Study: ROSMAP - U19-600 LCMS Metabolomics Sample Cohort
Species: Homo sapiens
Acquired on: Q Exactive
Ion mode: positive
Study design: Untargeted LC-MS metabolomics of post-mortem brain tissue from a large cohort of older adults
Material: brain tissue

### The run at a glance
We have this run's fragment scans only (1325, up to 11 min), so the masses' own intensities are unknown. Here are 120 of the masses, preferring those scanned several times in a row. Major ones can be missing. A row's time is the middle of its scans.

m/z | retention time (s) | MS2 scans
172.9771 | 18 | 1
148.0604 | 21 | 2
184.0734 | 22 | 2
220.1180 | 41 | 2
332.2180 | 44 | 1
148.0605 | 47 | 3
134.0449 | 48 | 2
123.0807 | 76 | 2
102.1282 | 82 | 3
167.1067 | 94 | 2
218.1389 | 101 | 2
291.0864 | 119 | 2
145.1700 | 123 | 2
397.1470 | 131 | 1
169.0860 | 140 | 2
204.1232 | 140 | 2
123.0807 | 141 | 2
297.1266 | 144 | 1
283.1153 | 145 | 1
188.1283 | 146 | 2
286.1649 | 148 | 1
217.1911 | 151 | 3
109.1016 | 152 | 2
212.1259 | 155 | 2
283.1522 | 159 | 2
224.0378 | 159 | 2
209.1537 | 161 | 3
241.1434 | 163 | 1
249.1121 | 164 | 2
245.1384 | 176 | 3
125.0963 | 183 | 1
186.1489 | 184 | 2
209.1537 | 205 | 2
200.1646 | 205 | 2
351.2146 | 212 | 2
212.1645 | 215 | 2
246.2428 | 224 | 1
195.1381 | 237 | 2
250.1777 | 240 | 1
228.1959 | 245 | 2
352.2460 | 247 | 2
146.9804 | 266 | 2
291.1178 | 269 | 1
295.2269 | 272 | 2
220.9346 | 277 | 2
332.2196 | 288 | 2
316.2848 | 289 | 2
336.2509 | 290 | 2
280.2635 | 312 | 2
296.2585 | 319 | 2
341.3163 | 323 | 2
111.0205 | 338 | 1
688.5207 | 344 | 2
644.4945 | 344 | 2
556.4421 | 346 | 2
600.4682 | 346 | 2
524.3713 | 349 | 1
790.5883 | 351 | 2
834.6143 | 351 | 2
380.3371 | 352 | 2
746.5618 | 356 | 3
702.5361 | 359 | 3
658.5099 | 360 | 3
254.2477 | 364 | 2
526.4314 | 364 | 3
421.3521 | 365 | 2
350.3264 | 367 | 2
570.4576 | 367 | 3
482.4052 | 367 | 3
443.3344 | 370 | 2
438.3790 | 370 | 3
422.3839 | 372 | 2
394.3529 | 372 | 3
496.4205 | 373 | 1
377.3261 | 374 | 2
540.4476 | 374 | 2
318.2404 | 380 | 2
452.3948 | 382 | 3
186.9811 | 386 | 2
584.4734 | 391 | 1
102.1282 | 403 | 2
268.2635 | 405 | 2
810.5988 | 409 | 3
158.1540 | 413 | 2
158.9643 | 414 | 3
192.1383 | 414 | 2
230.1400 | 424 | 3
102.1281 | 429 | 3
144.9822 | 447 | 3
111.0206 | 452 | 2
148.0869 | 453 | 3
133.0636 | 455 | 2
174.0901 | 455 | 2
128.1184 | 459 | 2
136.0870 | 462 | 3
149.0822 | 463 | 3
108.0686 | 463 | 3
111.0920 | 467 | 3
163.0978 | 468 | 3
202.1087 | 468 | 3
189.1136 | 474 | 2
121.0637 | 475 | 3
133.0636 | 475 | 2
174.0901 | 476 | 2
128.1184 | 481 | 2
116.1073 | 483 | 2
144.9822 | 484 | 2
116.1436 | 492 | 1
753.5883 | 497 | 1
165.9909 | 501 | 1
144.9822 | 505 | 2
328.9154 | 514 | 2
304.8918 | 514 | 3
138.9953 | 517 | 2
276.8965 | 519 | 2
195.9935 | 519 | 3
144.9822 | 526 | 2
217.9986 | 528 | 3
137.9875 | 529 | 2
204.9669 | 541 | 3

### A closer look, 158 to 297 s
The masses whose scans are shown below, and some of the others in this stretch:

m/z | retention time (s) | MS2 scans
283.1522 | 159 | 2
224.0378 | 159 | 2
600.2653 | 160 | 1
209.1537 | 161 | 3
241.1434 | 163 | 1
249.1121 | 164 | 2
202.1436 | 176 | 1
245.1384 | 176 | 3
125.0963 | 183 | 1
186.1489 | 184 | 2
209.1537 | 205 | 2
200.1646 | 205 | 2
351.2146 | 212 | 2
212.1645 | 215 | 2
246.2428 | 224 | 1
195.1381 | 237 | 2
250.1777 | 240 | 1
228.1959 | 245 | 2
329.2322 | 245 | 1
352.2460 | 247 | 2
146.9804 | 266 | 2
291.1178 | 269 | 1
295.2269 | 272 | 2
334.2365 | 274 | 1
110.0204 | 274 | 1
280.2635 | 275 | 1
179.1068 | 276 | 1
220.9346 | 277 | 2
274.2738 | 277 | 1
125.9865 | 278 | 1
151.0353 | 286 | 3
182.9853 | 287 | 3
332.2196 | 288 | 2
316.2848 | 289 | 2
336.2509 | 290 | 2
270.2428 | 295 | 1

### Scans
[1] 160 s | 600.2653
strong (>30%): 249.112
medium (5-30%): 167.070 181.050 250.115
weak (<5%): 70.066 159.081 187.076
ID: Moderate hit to Lyoniresinol 9'-glucoside, COc1cc(C2c3c(cc(OC)c(O)c3OC)CC(CO)C2COC2OC(CO)C(O)C(O)C2O)cc(OC)c1O; C28H38O13 as [M+NH4]+. The formula is firmer than the structure. Alternative with the same formula: COc1cc(C2c3cc(OC)c(OC4OC(CO)C(O)C(O)C4O)c(OC)c3CC(CO)C2CO)cc(OC)c1O.
Assigned peaks:
- 159.081: C11H11O+
- 167.070: C9H11O3+
- 187.076: C12H11O2+
- 249.112: C14H17O4+

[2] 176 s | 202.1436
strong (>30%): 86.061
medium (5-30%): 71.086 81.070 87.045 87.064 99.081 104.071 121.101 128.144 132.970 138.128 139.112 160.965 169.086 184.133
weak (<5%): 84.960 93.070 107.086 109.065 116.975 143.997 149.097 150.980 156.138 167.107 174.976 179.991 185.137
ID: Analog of Val-C6:0 (CCCCCC(=O)NC(C(=O)O)C(C)C); mass difference -14.0157, -CH2. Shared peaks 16, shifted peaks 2. Ion C10H20NO3+, neutral C10H19NO3. Treat the relationship as a lead only.
Assigned peaks:
- 81.070: C6H9+ (loss of C4H11NO3)
- 86.061: C4H8NO+ (loss of C6H12O2)
- 87.045: C4H7O2+ (loss of C6H13NO)
- 93.070: C7H9+
- 99.081: C6H11O+ (loss of C4H9NO2)
- 104.071: C4H10NO2+ (loss of C6H10O)
- 107.086: C8H11+
- 121.101: C9H13+
- 138.128: C9H16N+ (loss of CH2O2 + H2O)
- 139.112: C9H15O+ (loss of CH5NO2)
- 149.097: C10H13O+ (loss of 2 H2O + NH3)
- 156.138: C9H18NO+ (loss of CH2O2)
- 167.107: C10H15O2+ (loss of H2O + NH3)
- 184.133: C10H18NO2+ (loss of H2O)

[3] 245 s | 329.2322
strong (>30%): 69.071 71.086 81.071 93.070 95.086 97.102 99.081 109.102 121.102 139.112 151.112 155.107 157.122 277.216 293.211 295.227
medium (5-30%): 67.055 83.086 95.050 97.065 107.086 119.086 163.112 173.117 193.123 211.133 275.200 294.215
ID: Level 3: related to FA 18:3;O, with +H2O2 (+34.0055 Da). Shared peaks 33, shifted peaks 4. Ion C18H33O5+, neutral C18H32O5. The link is tentative.
Assigned peaks:
- 67.055: C5H7+
- 69.071: C5H9+
- 71.086: C5H11+
- 81.071: C6H9+
- 83.086: C6H11+
- 93.070: C7H9+
- 95.050: C6H7O+
- 95.086: C7H11+
- 97.065: C6H9O+
- 97.102: C7H13+
- 99.081: C6H11O+
- 107.086: C8H11+
- 109.102: C8H13+
- 119.086: C9H11+
- 121.102: C9H13+
- 151.112: C10H15O+ (loss of C8H18O4)
- 155.107: C9H15O2+ (loss of C9H18O3)
- 157.122: C9H17O2+ (loss of C9H16O3)
- 163.112: C11H15O+

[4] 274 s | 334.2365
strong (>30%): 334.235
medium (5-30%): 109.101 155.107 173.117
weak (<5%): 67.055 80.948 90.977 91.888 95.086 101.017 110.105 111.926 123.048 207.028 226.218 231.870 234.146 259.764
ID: Fragments with one fitting formula: 173.117 C9H17O3+, 155.107 C9H15O2+, 109.101 C8H13+, 95.086 C7H11+.

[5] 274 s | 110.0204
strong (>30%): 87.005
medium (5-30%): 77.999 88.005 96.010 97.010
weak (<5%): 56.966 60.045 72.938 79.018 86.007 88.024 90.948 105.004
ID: Reads as inorganic or metal-containing ion. This scan alone may not settle the call. (p = 0.89)

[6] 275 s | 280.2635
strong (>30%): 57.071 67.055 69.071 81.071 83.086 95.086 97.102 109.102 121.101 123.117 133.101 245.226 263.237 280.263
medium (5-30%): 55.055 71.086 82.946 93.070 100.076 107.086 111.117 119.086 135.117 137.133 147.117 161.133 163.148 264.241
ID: A weak lead: FA 18:2 amide, C18H33NO, [M+H]+. (p = 0.65).
Assigned peaks:
- 55.055: C4H7+
- 57.071: C4H9+
- 67.055: C5H7+
- 69.071: C5H9+
- 71.086: C5H11+
- 81.071: C6H9+ (loss of C12H25NO)
- 83.086: C6H11+ (loss of C12H23NO)
- 93.070: C7H9+ (loss of C11H25NO)
- 95.086: C7H11+ (loss of C11H23NO)
- 97.102: C7H13+ (loss of C11H21NO)
- 100.076: C5H10NO+ (loss of C13H24)
- 107.086: C8H11+ (loss of C10H23NO)
- 109.102: C8H13+ (loss of C10H21NO)
- 111.117: C8H15+ (loss of C10H19NO)
- 119.086: C9H11+
- 121.101: C9H13+ (loss of C9H21NO)
- 123.117: C9H15+ (loss of C9H19NO)
- 133.101: C10H13+
- 135.117: C10H15+ (loss of C8H19NO)
- 137.133: C10H17+ (loss of C8H17NO)
- 147.117: C11H15+
- 163.148: C12H19+ (loss of C6H15NO)
- 245.226: C18H29+ (loss of H2O + NH3)
- 263.237: C18H31O+ (loss of NH3)
- 280.263: C18H34NO+ precursor

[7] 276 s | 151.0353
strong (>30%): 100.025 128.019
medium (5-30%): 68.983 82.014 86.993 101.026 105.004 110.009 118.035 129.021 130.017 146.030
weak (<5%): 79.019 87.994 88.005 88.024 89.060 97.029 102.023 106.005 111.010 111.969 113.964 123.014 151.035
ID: Reads as magnesium adduct ion (MgC5H7N2O2+). (p = 0.79)

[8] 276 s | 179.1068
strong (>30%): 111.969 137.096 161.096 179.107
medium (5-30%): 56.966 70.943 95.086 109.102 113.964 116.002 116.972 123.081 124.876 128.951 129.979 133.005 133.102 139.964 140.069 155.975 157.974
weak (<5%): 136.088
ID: Likely formula C11H14O2 ([M+H]+, ion C11H15O2+). (p = 0.86).
Structure candidates for C11H14O2 [M+H]+, most likely first:
- 0.13 CC12CCC(=O)C=C1CCCC2=O
- 0.04 1,3a-dimethyl-3,5,6,7-tetrahydroindene-2,4-dione, CC1=C2CCCC(=O)C2(C)CC1=O
- 0.83 something else
Assigned peaks:
- 95.086: C7H11+ (loss of C4H4O2)
- 109.102: C8H13+ (loss of C3H2O2)
- 123.081: C8H11O+ (loss of C3H4O)
- 133.102: C10H13+ (loss of CH2O2)
- 137.096: C9H13O+ (loss of C2H2O)
- 161.096: C11H13O+ (loss of H2O)
- 179.107: C11H15O2+ precursor

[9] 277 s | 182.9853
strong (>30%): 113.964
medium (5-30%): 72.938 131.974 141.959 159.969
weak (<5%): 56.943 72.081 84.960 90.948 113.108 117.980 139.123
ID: Reads as inorganic or metal-containing ion. (p = 0.80)

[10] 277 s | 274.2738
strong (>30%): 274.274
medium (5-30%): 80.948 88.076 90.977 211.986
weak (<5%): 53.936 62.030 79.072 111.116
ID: Ion formula C16H36NO2+; adduct and structure open. This scan alone may not settle the call.

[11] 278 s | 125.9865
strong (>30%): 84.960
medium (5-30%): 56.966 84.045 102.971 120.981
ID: Reads as calcium adduct ion (CaC3H4NO2+). (p = 0.65)

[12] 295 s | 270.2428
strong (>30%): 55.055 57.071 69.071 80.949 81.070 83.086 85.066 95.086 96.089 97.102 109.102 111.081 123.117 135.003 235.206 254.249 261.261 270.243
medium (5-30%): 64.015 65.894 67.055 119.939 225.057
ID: Ion formula C16H32NO2+; adduct and structure open. (p = 0.97).
Structure candidates for C16H28O2 [M+NH4]+, most likely first:
- 0.07 3-Methyl-6-isopropenyl-9-decen-1-yl acetate, C=CCCC(CCC(C)CCOC(C)=O)C(=C)C
- 0.05 tetradec-9-ynyl acetate, CCCCC#CCCCCCCCCOC(C)=O
- 0.88 something else
Assigned peaks:
- 55.055: C4H7+
- 57.071: C4H9+
- 67.055: C5H7+
- 69.071: C5H9+
- 81.070: C6H9+ (loss of C10H23NO2)
- 83.086: C6H11+ (loss of C10H21NO2)
- 85.066: C5H9O+ (loss of C11H23NO)
- 95.086: C7H11+ (loss of C9H21NO2)
- 97.102: C7H13+ (loss of C9H19NO2)
- 109.102: C8H13+ (loss of C8H19NO2)
- 111.081: C7H11O+ (loss of C9H21NO)
- 123.117: C9H15+ (loss of C7H17NO2)
- 235.206: C16H27O+ (loss of H2O + NH3)
- 270.243: C16H32NO2+ precursor

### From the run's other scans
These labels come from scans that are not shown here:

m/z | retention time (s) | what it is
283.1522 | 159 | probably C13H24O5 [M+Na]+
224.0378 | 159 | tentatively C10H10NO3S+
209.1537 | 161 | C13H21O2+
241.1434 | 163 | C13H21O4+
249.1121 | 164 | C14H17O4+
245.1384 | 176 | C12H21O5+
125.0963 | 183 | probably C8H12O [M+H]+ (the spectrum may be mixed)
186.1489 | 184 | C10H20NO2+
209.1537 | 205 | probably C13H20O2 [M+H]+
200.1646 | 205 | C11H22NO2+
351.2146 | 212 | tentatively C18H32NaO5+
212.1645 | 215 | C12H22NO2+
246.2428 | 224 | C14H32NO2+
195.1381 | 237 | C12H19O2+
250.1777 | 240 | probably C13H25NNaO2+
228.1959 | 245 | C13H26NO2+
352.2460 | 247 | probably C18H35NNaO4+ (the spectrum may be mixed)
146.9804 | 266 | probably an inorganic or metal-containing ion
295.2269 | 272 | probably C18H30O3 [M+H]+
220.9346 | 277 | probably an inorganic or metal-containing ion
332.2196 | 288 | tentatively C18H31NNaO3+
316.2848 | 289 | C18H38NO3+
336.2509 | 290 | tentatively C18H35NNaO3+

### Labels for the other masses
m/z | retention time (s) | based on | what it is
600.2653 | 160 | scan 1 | tentatively Lyoniresinol 9'-glucoside or an isomer, C28H38O13 [M+NH4]+
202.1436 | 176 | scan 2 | C10H20NO3+
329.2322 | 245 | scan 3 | C18H33O5+
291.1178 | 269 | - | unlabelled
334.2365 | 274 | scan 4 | unlabelled
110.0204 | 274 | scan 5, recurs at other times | probably an inorganic or metal-containing ion (perhaps background, or a peak's tail)
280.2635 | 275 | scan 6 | tentatively FA 18:2 amide, C18H33NO [M+H]+
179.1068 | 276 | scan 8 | probably C11H14O2 [M+H]+
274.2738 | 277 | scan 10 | probably C16H36NO2+
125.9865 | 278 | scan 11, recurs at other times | probably a calcium adduct ion (perhaps background, or a peak's tail)
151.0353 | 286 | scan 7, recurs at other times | probably a magnesium adduct ion (perhaps background, or a peak's tail)
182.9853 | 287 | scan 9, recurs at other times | probably an inorganic or metal-containing ion (perhaps background, or a peak's tail)
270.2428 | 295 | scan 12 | C16H32NO2+